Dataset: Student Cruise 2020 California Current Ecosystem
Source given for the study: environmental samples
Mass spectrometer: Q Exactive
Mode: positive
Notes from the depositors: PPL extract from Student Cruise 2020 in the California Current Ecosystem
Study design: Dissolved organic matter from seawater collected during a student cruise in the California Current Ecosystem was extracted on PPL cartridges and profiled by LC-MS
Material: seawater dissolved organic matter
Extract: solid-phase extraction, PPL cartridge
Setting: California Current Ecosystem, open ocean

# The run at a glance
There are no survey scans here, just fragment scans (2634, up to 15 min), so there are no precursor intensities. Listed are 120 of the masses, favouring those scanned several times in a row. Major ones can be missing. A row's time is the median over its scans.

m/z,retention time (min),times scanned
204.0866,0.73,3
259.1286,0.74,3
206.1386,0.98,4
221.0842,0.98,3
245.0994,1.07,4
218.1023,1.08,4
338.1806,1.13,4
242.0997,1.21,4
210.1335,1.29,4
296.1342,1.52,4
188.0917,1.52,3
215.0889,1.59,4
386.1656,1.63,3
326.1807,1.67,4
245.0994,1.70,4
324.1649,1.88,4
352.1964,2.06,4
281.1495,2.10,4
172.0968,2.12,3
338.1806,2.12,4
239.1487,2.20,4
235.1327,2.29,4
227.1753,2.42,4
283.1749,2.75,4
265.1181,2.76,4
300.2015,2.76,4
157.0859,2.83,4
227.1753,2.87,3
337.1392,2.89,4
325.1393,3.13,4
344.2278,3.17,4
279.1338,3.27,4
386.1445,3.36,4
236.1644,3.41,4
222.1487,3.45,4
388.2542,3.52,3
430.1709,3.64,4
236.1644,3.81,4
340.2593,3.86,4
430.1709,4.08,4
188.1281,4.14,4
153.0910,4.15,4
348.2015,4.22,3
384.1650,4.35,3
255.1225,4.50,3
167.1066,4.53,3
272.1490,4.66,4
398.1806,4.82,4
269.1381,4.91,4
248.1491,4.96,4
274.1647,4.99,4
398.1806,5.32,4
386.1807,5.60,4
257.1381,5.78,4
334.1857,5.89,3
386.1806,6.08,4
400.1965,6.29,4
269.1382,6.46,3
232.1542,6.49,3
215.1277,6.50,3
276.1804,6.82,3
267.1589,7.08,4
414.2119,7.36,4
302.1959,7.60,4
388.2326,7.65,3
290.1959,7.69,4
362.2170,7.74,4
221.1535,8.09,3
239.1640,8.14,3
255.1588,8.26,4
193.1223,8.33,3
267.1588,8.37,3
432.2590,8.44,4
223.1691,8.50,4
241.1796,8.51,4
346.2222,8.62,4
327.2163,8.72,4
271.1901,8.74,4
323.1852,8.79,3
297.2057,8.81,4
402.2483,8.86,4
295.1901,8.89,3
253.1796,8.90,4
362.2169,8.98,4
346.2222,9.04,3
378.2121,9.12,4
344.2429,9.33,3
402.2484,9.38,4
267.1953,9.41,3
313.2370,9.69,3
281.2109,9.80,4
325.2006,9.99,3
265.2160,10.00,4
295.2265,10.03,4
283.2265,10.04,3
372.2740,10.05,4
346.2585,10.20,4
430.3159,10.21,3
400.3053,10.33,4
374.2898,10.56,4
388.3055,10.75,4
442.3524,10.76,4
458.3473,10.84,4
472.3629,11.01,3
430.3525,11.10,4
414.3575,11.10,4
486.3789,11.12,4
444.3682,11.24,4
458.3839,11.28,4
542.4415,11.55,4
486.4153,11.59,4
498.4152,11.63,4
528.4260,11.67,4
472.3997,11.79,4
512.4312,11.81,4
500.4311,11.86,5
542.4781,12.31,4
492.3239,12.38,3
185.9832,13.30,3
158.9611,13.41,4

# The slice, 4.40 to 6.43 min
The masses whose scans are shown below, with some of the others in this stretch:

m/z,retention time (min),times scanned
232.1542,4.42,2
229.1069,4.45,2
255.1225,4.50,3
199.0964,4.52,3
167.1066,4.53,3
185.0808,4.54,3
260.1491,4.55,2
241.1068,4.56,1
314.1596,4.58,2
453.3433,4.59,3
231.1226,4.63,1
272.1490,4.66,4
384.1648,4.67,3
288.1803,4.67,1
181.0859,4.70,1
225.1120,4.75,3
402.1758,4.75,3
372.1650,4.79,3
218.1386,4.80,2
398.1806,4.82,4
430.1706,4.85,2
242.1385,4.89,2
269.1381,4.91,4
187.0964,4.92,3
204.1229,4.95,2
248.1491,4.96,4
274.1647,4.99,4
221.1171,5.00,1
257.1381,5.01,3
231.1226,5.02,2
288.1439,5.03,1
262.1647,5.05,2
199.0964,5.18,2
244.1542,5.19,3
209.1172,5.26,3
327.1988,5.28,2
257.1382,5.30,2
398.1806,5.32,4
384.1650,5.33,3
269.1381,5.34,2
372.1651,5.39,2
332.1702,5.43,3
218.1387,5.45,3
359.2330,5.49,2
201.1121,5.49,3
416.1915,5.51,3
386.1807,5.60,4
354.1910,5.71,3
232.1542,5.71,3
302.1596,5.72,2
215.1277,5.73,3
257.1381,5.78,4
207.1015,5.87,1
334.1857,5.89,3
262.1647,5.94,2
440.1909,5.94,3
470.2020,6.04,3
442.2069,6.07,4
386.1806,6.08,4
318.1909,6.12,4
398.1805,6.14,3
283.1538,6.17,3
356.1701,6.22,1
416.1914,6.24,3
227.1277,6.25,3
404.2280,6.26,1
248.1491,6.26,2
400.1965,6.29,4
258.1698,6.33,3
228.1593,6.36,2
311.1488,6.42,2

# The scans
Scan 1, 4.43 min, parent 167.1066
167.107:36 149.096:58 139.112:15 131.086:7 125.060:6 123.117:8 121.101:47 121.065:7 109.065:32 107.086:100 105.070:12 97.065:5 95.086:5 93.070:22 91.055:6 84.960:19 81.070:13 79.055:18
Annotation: Ion formula C10H15O2+; adduct and structure open. Confidence 1.00.
Assigned peaks: 79.055 = C6H7+; 81.070 = C6H9+; 91.055 = C7H7+; 93.070 = C7H9+; 95.086 = C7H11+; 97.065 = C6H9O+; 105.070 = C8H9+; 107.086 = C8H11+; 109.065 = C7H9O+; 121.065 = C8H9O+; 123.117 = C9H15+; 125.060 = C7H9O2+; 131.086 = C10H11+; 139.112 = C9H15O+; 149.096 = C10H13O+; 167.107 = precursor

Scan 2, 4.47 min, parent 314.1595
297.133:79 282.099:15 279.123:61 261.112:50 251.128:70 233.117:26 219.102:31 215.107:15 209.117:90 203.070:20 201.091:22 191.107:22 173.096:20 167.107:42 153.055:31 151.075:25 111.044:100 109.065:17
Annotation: Likely formula C15H20O6 ([M+NH4]+, ion C15H24NO6+). Confidence 0.98.
Assigned peaks: 109.065 = C7H9O+; 111.044 = C6H7O2+; 151.075 = C9H11O2+; 153.055 = C8H9O3+; 167.107 = C10H15O2+; 173.096 = C12H13O+; 191.107 = C12H15O2+; 201.091 = C13H13O2+; 203.070 = C12H11O3+; 209.117 = C12H17O3+; 215.107 = C14H15O2+; 219.102 = C13H15O3+; 233.117 = C14H17O3+; 251.128 = C14H19O4+; 261.112 = C15H17O4+; 279.123 = C15H19O5+; 297.133 = C15H21O6+

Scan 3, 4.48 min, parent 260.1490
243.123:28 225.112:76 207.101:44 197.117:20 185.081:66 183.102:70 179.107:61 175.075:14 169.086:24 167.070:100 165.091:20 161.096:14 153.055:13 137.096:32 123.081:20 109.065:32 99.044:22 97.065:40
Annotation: Ion formula C12H22NO5+; adduct and structure open. Confidence 1.00.
Assigned peaks: 97.065 = C6H9O+; 99.044 = C5H7O2+; 109.065 = C7H9O+; 161.096 = C11H13O+; 165.091 = C10H13O2+; 167.070 = C9H11O3+; 169.086 = C9H13O3+; 175.075 = C11H11O2+; 179.107 = C11H15O2+; 183.102 = C10H15O3+; 185.081 = C9H13O4+; 197.117 = C11H17O3+; 207.101 = C12H15O3+; 225.112 = C12H17O4+; 243.123 = C12H19O5+

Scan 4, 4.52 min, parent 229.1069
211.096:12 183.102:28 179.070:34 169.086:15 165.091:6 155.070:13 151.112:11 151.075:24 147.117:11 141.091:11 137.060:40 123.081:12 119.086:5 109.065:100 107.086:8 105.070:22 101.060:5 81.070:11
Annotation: Likely formula C11H16O5 ([M+H]+, ion C11H17O5+). Confidence 0.90.
Assigned peaks: 81.070 = C6H9+; 101.060 = C5H9O2+; 105.070 = C8H9+; 107.086 = C8H11+; 109.065 = C7H9O+; 119.086 = C9H11+; 137.060 = C8H9O2+; 141.091 = C8H13O2+; 151.075 = C9H11O2+; 151.112 = C10H15O+; 155.070 = C8H11O3+; 165.091 = C10H13O2+; 169.086 = C9H13O3+; 179.070 = C10H11O3+; 183.102 = C10H15O3+; 211.096 = C11H15O4+

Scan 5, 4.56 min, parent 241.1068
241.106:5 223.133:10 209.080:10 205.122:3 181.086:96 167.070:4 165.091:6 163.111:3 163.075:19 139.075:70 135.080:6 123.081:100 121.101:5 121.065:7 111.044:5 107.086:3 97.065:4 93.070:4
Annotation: Likely formula C12H16O5 ([M+H]+, ion C12H17O5+). Confidence 0.82.
Assigned peaks: 93.070 = C7H9+; 111.044 = C6H7O2+; 121.065 = C8H9O+; 135.080 = C9H11O+; 139.075 = C8H11O2+; 163.075 = C10H11O2+; 165.091 = C10H13O2+; 167.070 = C9H11O3+; 181.086 = C10H13O3+; 209.080 = C11H13O4+; 241.106 = precursor

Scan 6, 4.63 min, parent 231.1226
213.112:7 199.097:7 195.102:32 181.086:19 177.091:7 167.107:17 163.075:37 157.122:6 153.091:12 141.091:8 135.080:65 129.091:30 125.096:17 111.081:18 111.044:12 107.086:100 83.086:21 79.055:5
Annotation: Ion formula C11H19O5+; adduct and structure open. Confidence 1.00.
Assigned peaks: 79.055 = C6H7+; 83.086 = C6H11+; 107.086 = C8H11+; 111.044 = C6H7O2+; 111.081 = C7H11O+; 125.096 = C8H13O+; 129.091 = C7H13O2+; 135.080 = C9H11O+; 141.091 = C8H13O2+; 153.091 = C9H13O2+; 157.122 = C9H17O2+; 163.075 = C10H11O2+; 167.107 = C10H15O2+; 177.091 = C11H13O2+; 181.086 = C10H13O3+; 195.102 = C11H15O3+; 199.097 = C10H15O4+; 213.112 = C11H17O4+

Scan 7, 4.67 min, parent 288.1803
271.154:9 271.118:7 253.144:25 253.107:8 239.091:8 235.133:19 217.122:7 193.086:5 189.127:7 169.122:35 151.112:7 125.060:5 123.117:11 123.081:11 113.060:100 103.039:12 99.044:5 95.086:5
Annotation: Ion formula C14H26NO5+; adduct and structure open. Confidence 1.00.
Assigned peaks: 95.086 = C7H11+; 99.044 = C5H7O2+; 103.039 = C4H7O3+; 113.060 = C6H9O2+; 123.117 = C9H15+; 125.060 = C7H9O2+; 151.112 = C10H15O+; 169.122 = C10H17O2+; 189.127 = C13H17O+; 193.086 = C11H13O3+; 217.122 = C14H17O2+; 235.133 = C14H19O3+; 253.144 = C14H21O4+; 271.154 = C14H23O5+

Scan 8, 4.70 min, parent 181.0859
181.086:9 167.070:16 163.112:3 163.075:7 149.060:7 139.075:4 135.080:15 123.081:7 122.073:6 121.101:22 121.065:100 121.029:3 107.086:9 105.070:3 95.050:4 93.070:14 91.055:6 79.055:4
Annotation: Ion formula C10H13O3+; adduct and structure open. Confidence 1.00.
Assigned peaks: 91.055 = C7H7+; 93.070 = C7H9+; 95.050 = C6H7O+; 107.086 = C8H11+; 121.065 = C8H9O+; 135.080 = C9H11O+; 139.075 = C8H11O2+; 149.060 = C9H9O2+; 163.075 = C10H11O2+; 167.070 = C9H11O3+; 181.086 = precursor

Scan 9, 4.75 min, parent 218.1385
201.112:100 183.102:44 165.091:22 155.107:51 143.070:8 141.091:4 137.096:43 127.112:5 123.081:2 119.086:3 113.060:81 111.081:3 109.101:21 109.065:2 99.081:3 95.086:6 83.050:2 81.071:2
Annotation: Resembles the [M+NH4]+ spectrum of gamma-Octanolactone (CCCCC1CCC(=O)O1, m/z 160.1332); the precursor differs by +C2H2O2. Ion C10H20NO4+, neutral C10H16O4. Treat the relationship as a lead only.
Assigned peaks: 81.071 = C6H9+; 83.050 = C5H7O+; 113.060 = C6H9O2+; 141.091 = C8H13O2+; 143.070 = C7H11O3+; 155.107 = C9H15O2+; 165.091 = C10H13O2+; 183.102 = C10H15O3+; 201.112 = C10H17O4+

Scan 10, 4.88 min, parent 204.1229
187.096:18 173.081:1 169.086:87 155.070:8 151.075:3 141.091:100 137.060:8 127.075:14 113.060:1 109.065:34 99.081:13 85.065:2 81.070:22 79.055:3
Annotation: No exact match. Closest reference: gamma-Octanolactone, CCCCC1CCC(=O)O1 ([M+NH4]+ 160.1332), shifted by +43.9898 (+CO2). Likely C9H14O4, observed as [M+NH4]+. Suggests a carboxyl group added. The scaffold is a hypothesis.
Assigned peaks: 79.055 = C6H7+; 81.070 = C6H9+; 85.065 = C5H9O+; 113.060 = C6H9O2+; 127.075 = C7H11O2+; 141.091 = C8H13O2+; 151.075 = C9H11O2+; 169.086 = C9H13O3+; 187.096 = C9H15O4+

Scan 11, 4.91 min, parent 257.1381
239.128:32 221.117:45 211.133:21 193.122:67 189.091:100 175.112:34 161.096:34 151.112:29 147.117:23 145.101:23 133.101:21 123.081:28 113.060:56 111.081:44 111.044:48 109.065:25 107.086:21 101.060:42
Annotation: Ion formula C13H21O5+; adduct and structure open. Confidence 0.99.
Assigned peaks: 101.060 = C5H9O2+; 107.086 = C8H11+; 109.065 = C7H9O+; 111.044 = C6H7O2+; 111.081 = C7H11O+; 113.060 = C6H9O2+; 145.101 = C11H13+; 147.117 = C11H15+; 151.112 = C10H15O+; 161.096 = C11H13O+; 175.112 = C12H15O+; 189.091 = C12H13O2+; 193.122 = C12H17O2+; 211.133 = C12H19O3+; 221.117 = C13H17O3+; 239.128 = C13H19O4+

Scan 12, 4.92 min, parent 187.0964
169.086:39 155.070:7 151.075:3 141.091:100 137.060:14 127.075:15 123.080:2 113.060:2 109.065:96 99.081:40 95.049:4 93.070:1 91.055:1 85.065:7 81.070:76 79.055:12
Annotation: Appears at about the same time as scan 10, and together they fit one molecule, C9H14O4, as [M+NH4]+ there and [M+H]+ here. The ion is then C9H15O4+.
Assigned peaks: 79.055 = C6H7+; 81.070 = C6H9+; 85.065 = C5H9O+; 91.055 = C7H7+; 93.070 = C7H9+; 95.049 = C6H7O+; 99.081 = C6H11O+; 109.065 = C7H9O+; 113.060 = C6H9O2+; 127.075 = C7H11O2+; 137.060 = C8H9O2+; 141.091 = C8H13O2+; 151.075 = C9H11O2+; 155.070 = C8H11O3+; 169.086 = C9H13O3+

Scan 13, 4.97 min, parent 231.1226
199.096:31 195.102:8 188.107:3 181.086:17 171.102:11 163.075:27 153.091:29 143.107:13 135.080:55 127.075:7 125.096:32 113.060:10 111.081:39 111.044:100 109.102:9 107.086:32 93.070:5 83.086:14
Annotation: Ion formula C11H19O5+; adduct and structure open. Confidence 1.00.
Assigned peaks: 83.086 = C6H11+; 93.070 = C7H9+; 107.086 = C8H11+; 109.102 = C8H13+; 111.044 = C6H7O2+; 111.081 = C7H11O+; 113.060 = C6H9O2+; 125.096 = C8H13O+; 127.075 = C7H11O2+; 135.080 = C9H11O+; 143.107 = C8H15O2+; 153.091 = C9H13O2+; 163.075 = C10H11O2+; 171.102 = C9H15O3+; 181.086 = C10H13O3+; 195.102 = C11H15O3+; 199.096 = C10H15O4+

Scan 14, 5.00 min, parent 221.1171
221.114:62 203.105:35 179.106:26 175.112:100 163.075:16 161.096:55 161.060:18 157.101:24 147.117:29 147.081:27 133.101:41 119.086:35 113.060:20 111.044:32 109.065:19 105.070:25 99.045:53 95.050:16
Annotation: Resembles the [M+H-H2O]+ spectrum of artemisinin (CC1CCC2C(C)C(=O)OC3OC4(C)CCC1C32OO4, m/z 265.1434); the precursor differs by -C2H4O. Ion formula C13H17O3+. The link is tentative.
Assigned peaks: 95.050 = C6H7O+; 99.045 = C5H7O2+; 105.070 = C8H9+; 109.065 = C7H9O+; 113.060 = C6H9O2+; 119.086 = C9H11+; 147.081 = C10H11O+; 147.117 = C11H15+; 157.101 = C12H13+; 161.096 = C11H13O+; 163.075 = C10H11O2+; 175.112 = C12H15O+; 179.106 = C11H15O2+

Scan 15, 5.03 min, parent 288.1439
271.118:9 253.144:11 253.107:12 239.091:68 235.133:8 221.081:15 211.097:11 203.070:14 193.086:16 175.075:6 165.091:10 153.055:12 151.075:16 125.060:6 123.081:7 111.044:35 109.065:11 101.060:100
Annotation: Ion formula C13H22NO6+; adduct and structure open. Confidence 1.00.
Assigned peaks: 101.060 = C5H9O2+; 109.065 = C7H9O+; 111.044 = C6H7O2+; 125.060 = C7H9O2+; 151.075 = C9H11O2+; 153.055 = C8H9O3+; 165.091 = C10H13O2+; 175.075 = C11H11O2+; 193.086 = C11H13O3+; 203.070 = C12H11O3+; 211.097 = C11H15O4+; 221.081 = C12H13O4+; 239.091 = C12H15O5+; 253.107 = C13H17O5+; 271.118 = C13H19O6+

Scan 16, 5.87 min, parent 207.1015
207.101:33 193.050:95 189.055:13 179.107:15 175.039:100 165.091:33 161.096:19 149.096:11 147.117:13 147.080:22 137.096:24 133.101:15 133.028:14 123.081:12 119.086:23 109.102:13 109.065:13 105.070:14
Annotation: Ion formula C12H15O3+; adduct and structure open. Confidence 1.00.
Assigned peaks: 105.070 = C8H9+; 109.065 = C7H9O+; 109.102 = C8H13+; 119.086 = C9H11+; 133.028 = C8H5O2+; 147.080 = C10H11O+; 149.096 = C10H13O+; 161.096 = C11H13O+; 165.091 = C10H13O2+; 179.107 = C11H15O2+; 207.101 = precursor

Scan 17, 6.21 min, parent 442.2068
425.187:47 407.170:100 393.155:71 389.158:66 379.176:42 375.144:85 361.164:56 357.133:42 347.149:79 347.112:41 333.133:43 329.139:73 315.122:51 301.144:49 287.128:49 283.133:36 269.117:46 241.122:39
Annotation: Likely formula C21H28O9 ([M+NH4]+, ion C21H32NO9+). Confidence 0.98.
Assigned peaks: 241.122 = C16H17O2+; 283.133 = C18H19O3+; 301.144 = C18H21O4+; 315.122 = C18H19O5+; 329.139 = C19H21O5+; 333.133 = C18H21O6+; 347.112 = C18H19O7+; 347.149 = C19H23O6+; 357.133 = C20H21O6+; 361.164 = C20H25O6+; 375.144 = C20H23O7+; 379.176 = C20H27O7+; 393.155 = C20H25O8+; 407.170 = C21H27O8+

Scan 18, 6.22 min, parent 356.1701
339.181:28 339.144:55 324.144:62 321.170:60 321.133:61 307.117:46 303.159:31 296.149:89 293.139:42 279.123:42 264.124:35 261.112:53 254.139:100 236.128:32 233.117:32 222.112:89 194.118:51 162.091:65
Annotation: Ion formula C17H26NO7+; adduct and structure open. Confidence 1.00.
Assigned peaks: 162.091 = C10H12NO+; 194.118 = C11H16NO2+; 222.112 = C12H16NO3+; 233.117 = C14H17O3+; 236.128 = C13H18NO3+; 254.139 = C13H20NO4+; 261.112 = C15H17O4+; 264.124 = C14H18NO4+; 279.123 = C15H19O5+; 293.139 = C16H21O5+; 296.149 = C15H22NO5+; 307.117 = C16H19O6+; 321.133 = C17H21O6+; 324.144 = C16H22NO6+; 339.144 = C17H23O7+

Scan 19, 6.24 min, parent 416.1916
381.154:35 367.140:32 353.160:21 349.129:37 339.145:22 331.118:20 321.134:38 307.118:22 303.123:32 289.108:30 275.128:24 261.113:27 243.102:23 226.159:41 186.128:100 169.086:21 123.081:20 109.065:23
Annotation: Ion formula C19H30NO9+; adduct and structure open. Confidence 0.91.
Assigned peaks: 109.065 = C7H9O+; 169.086 = C9H13O3+; 186.128 = C13H16N+; 226.159 = C16H20N+; 275.128 = C16H19O4+; 289.108 = C16H17O5+; 303.123 = C17H19O5+; 307.118 = C16H19O6+; 321.134 = C17H21O6+; 331.118 = C18H19O6+; 339.145 = C17H23O7+; 349.129 = C18H21O7+; 353.160 = C18H25O7+; 367.140 = C18H23O8+; 381.154 = C19H25O8+

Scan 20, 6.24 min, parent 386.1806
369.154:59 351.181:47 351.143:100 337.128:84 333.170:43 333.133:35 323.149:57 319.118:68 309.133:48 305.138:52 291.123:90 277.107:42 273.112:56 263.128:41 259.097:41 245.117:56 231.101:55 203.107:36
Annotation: Likely formula C18H24O8 ([M+NH4]+, ion C18H28NO8+). Confidence 0.98.
Assigned peaks: 203.107 = C13H15O2+; 245.117 = C15H17O3+; 259.097 = C15H15O4+; 263.128 = C15H19O4+; 273.112 = C16H17O4+; 277.107 = C15H17O5+; 291.123 = C16H19O5+; 305.138 = C17H21O5+; 309.133 = C16H21O6+; 319.118 = C17H19O6+; 323.149 = C17H23O6+; 333.133 = C18H21O6+; 337.128 = C17H21O7+; 351.143 = C18H23O7+; 369.154 = C18H25O8+

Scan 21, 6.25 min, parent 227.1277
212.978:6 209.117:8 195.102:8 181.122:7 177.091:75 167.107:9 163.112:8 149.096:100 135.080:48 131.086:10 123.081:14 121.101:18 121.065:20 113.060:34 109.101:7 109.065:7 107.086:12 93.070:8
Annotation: Ion formula C12H19O4+; adduct and structure open. Confidence 1.00.
Assigned peaks: 93.070 = C7H9+; 107.086 = C8H11+; 109.065 = C7H9O+; 109.101 = C8H13+; 113.060 = C6H9O2+; 121.065 = C8H9O+; 131.086 = C10H11+; 135.080 = C9H11O+; 149.096 = C10H13O+; 163.112 = C11H15O+; 167.107 = C10H15O2+; 177.091 = C11H13O2+; 181.122 = C11H17O2+; 195.102 = C11H15O3+; 209.117 = C12H17O3+

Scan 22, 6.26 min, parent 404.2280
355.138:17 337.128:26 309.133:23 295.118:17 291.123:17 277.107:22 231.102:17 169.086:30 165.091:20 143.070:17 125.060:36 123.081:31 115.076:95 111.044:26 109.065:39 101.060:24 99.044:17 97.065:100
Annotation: Likely formula C19H30O8 ([M+NH4]+, ion C19H34NO8+). Confidence 0.86.
Assigned peaks: 97.065 = C6H9O+; 99.044 = C5H7O2+; 101.060 = C5H9O2+; 109.065 = C7H9O+; 111.044 = C6H7O2+; 115.076 = C6H11O2+; 125.060 = C7H9O2+; 143.070 = C7H11O3+; 165.091 = C10H13O2+; 169.086 = C9H13O3+; 291.123 = C16H19O5+; 309.133 = C16H21O6+

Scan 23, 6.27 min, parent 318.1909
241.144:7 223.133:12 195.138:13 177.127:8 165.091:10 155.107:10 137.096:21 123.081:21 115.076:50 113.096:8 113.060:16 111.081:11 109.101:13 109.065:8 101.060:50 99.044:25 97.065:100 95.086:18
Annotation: Ion formula C15H28NO6+; adduct and structure open. Confidence 0.98.
Assigned peaks: 95.086 = C7H11+; 97.065 = C6H9O+; 99.044 = C5H7O2+; 101.060 = C5H9O2+; 109.065 = C7H9O+; 109.101 = C8H13+; 111.081 = C7H11O+; 113.060 = C6H9O2+; 113.096 = C7H13O+; 115.076 = C6H11O2+; 155.107 = C9H15O2+; 165.091 = C10H13O2+; 177.127 = C12H17O+; 195.138 = C12H19O2+; 223.133 = C13H19O3+; 241.144 = C13H21O4+

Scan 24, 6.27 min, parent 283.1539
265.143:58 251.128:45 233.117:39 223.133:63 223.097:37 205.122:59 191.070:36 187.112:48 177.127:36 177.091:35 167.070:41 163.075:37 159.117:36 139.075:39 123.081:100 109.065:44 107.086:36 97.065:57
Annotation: Ion formula C15H23O5+; adduct and structure open. Confidence 1.00.
Assigned peaks: 97.065 = C6H9O+; 107.086 = C8H11+; 109.065 = C7H9O+; 139.075 = C8H11O2+; 159.117 = C12H15+; 163.075 = C10H11O2+; 167.070 = C9H11O3+; 177.091 = C11H13O2+; 177.127 = C12H17O+; 187.112 = C13H15O+; 205.122 = C13H17O2+; 223.097 = C12H15O4+; 223.133 = C13H19O3+; 233.117 = C14H17O3+; 251.128 = C14H19O4+; 265.143 = C15H21O4+

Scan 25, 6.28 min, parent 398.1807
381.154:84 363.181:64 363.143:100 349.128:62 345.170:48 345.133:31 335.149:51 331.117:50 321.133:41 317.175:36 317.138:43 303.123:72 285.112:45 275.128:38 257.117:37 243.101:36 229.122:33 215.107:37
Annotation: Ion formula C19H28NO8+; adduct and structure open. Confidence 1.00.
Assigned peaks: 215.107 = C14H15O2+; 229.122 = C15H17O2+; 257.117 = C16H17O3+; 275.128 = C16H19O4+; 285.112 = C17H17O4+; 303.123 = C17H19O5+; 317.138 = C18H21O5+; 321.133 = C17H21O6+; 331.117 = C18H19O6+; 335.149 = C18H23O6+; 345.133 = C19H21O6+; 349.128 = C18H21O7+; 363.143 = C19H23O7+; 381.154 = C19H25O8+

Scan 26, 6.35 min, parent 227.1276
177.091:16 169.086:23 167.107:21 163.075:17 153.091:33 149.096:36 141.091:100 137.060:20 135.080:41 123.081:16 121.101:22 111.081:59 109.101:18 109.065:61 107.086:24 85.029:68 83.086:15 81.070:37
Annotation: Likely formula C12H18O4 ([M+H]+, ion C12H19O4+). Confidence 0.86.
Assigned peaks: 81.070 = C6H9+; 83.086 = C6H11+; 85.029 = C4H5O2+; 107.086 = C8H11+; 109.065 = C7H9O+; 109.101 = C8H13+; 111.081 = C7H11O+; 135.080 = C9H11O+; 137.060 = C8H9O2+; 141.091 = C8H13O2+; 149.096 = C10H13O+; 153.091 = C9H13O2+; 163.075 = C10H11O2+; 167.107 = C10H15O2+; 169.086 = C9H13O3+; 177.091 = C11H13O2+

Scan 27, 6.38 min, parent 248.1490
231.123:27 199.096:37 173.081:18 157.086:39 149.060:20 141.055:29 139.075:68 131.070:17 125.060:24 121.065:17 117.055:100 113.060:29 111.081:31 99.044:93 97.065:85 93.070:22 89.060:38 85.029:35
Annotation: Likely formula C11H18O5 ([M+NH4]+, ion C11H22NO5+). Confidence 0.99.
Assigned peaks: 85.029 = C4H5O2+; 89.060 = C4H9O2+; 93.070 = C7H9+; 97.065 = C6H9O+; 99.044 = C5H7O2+; 111.081 = C7H11O+; 113.060 = C6H9O2+; 117.055 = C5H9O3+; 121.065 = C8H9O+; 125.060 = C7H9O2+; 131.070 = C6H11O3+; 139.075 = C8H11O2+; 149.060 = C9H9O2+; 157.086 = C8H13O3+; 173.081 = C8H13O4+; 199.096 = C10H15O4+; 231.123 = C11H19O5+

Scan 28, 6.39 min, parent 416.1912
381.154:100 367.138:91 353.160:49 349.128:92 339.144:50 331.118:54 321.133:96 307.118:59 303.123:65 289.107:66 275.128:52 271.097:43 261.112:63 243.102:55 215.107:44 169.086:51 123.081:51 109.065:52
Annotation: Likely formula C19H26O9 ([M+NH4]+, ion C19H30NO9+). Confidence 0.95.
Assigned peaks: 109.065 = C7H9O+; 169.086 = C9H13O3+; 215.107 = C14H15O2+; 271.097 = C16H15O4+; 275.128 = C16H19O4+; 289.107 = C16H17O5+; 303.123 = C17H19O5+; 307.118 = C16H19O6+; 321.133 = C17H21O6+; 331.118 = C18H19O6+; 339.144 = C17H23O7+; 349.128 = C18H21O7+; 353.160 = C18H25O7+; 367.138 = C18H23O8+; 381.154 = C19H25O8+

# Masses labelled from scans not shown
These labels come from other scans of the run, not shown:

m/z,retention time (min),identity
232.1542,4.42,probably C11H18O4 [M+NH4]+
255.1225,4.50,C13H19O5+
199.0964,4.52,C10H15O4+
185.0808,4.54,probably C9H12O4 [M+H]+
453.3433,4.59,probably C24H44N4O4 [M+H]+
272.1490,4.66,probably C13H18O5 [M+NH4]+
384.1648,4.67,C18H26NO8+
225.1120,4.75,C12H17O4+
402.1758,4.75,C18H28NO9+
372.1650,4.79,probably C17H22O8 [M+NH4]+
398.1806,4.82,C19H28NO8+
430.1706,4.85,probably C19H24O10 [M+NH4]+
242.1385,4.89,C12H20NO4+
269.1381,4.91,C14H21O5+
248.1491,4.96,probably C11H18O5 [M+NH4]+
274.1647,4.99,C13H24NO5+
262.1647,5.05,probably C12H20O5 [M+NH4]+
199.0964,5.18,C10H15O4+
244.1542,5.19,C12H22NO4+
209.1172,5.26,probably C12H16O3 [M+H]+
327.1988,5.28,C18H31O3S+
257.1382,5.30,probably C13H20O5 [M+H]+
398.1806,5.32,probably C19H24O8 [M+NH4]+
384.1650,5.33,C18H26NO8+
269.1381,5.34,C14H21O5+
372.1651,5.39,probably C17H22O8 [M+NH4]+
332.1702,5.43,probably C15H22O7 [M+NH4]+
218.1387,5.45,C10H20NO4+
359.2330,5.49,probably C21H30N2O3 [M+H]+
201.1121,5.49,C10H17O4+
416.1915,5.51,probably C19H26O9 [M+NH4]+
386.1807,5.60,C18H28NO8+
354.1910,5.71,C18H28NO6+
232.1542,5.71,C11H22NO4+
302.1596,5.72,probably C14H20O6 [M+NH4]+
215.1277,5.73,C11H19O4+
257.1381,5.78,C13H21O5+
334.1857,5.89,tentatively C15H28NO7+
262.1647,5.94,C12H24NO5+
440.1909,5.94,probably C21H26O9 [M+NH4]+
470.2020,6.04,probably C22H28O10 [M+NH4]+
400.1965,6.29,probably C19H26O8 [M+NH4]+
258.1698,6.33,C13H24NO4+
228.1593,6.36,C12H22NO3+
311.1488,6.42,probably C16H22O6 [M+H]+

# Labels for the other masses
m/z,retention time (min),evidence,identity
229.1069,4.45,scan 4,probably C11H16O5 [M+H]+
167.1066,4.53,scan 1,C10H15O2+
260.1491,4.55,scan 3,C12H22NO5+
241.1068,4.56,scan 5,probably C12H16O5 [M+H]+
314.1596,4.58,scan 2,probably C15H20O6 [M+NH4]+
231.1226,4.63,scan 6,C11H19O5+
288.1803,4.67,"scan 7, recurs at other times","C14H26NO5+ (perhaps background, or a peak's tail)"
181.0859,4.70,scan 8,C10H13O3+
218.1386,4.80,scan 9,probably C10H16O4 [M+NH4]+
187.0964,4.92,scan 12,probably C9H14O4 [M+H]+
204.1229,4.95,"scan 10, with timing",probably [M+NH4]+ of the molecule that gives 187.0964 (C9H14O4)
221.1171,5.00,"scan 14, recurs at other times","C13H17O3+ (perhaps background, or a peak's tail)"
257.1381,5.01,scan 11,C13H21O5+
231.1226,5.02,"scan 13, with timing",probably [M+H]+ of the molecule that gives 248.1491 (C11H18O5)
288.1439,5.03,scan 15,C13H22NO6+
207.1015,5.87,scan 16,C12H15O3+
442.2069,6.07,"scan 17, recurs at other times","probably C21H28O9 [M+NH4]+ (perhaps background, or a peak's tail)"
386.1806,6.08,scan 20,probably C18H24O8 [M+NH4]+
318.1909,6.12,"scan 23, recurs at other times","C15H28NO6+ (perhaps background, or a peak's tail)"
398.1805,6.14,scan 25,C19H28NO8+
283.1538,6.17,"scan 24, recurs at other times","C15H23O5+ (perhaps background, or a peak's tail)"
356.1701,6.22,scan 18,C17H26NO7+
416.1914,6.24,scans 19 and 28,probably C19H26O9 [M+NH4]+
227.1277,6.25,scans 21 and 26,probably C12H18O4 [M+H]+
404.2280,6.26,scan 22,probably C19H30O8 [M+NH4]+
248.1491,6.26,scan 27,probably C11H18O5 [M+NH4]+

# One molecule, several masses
- At 4.92 min, 2 masses probably come from one molecule, C9H14O4: 187.0964 [M+H]+ and 204.1229 [M+NH4]+.
- At 4.96 min, 2 masses probably come from one molecule, C11H18O5: 248.1491 [M+NH4]+ and 231.1226 [M+H]+.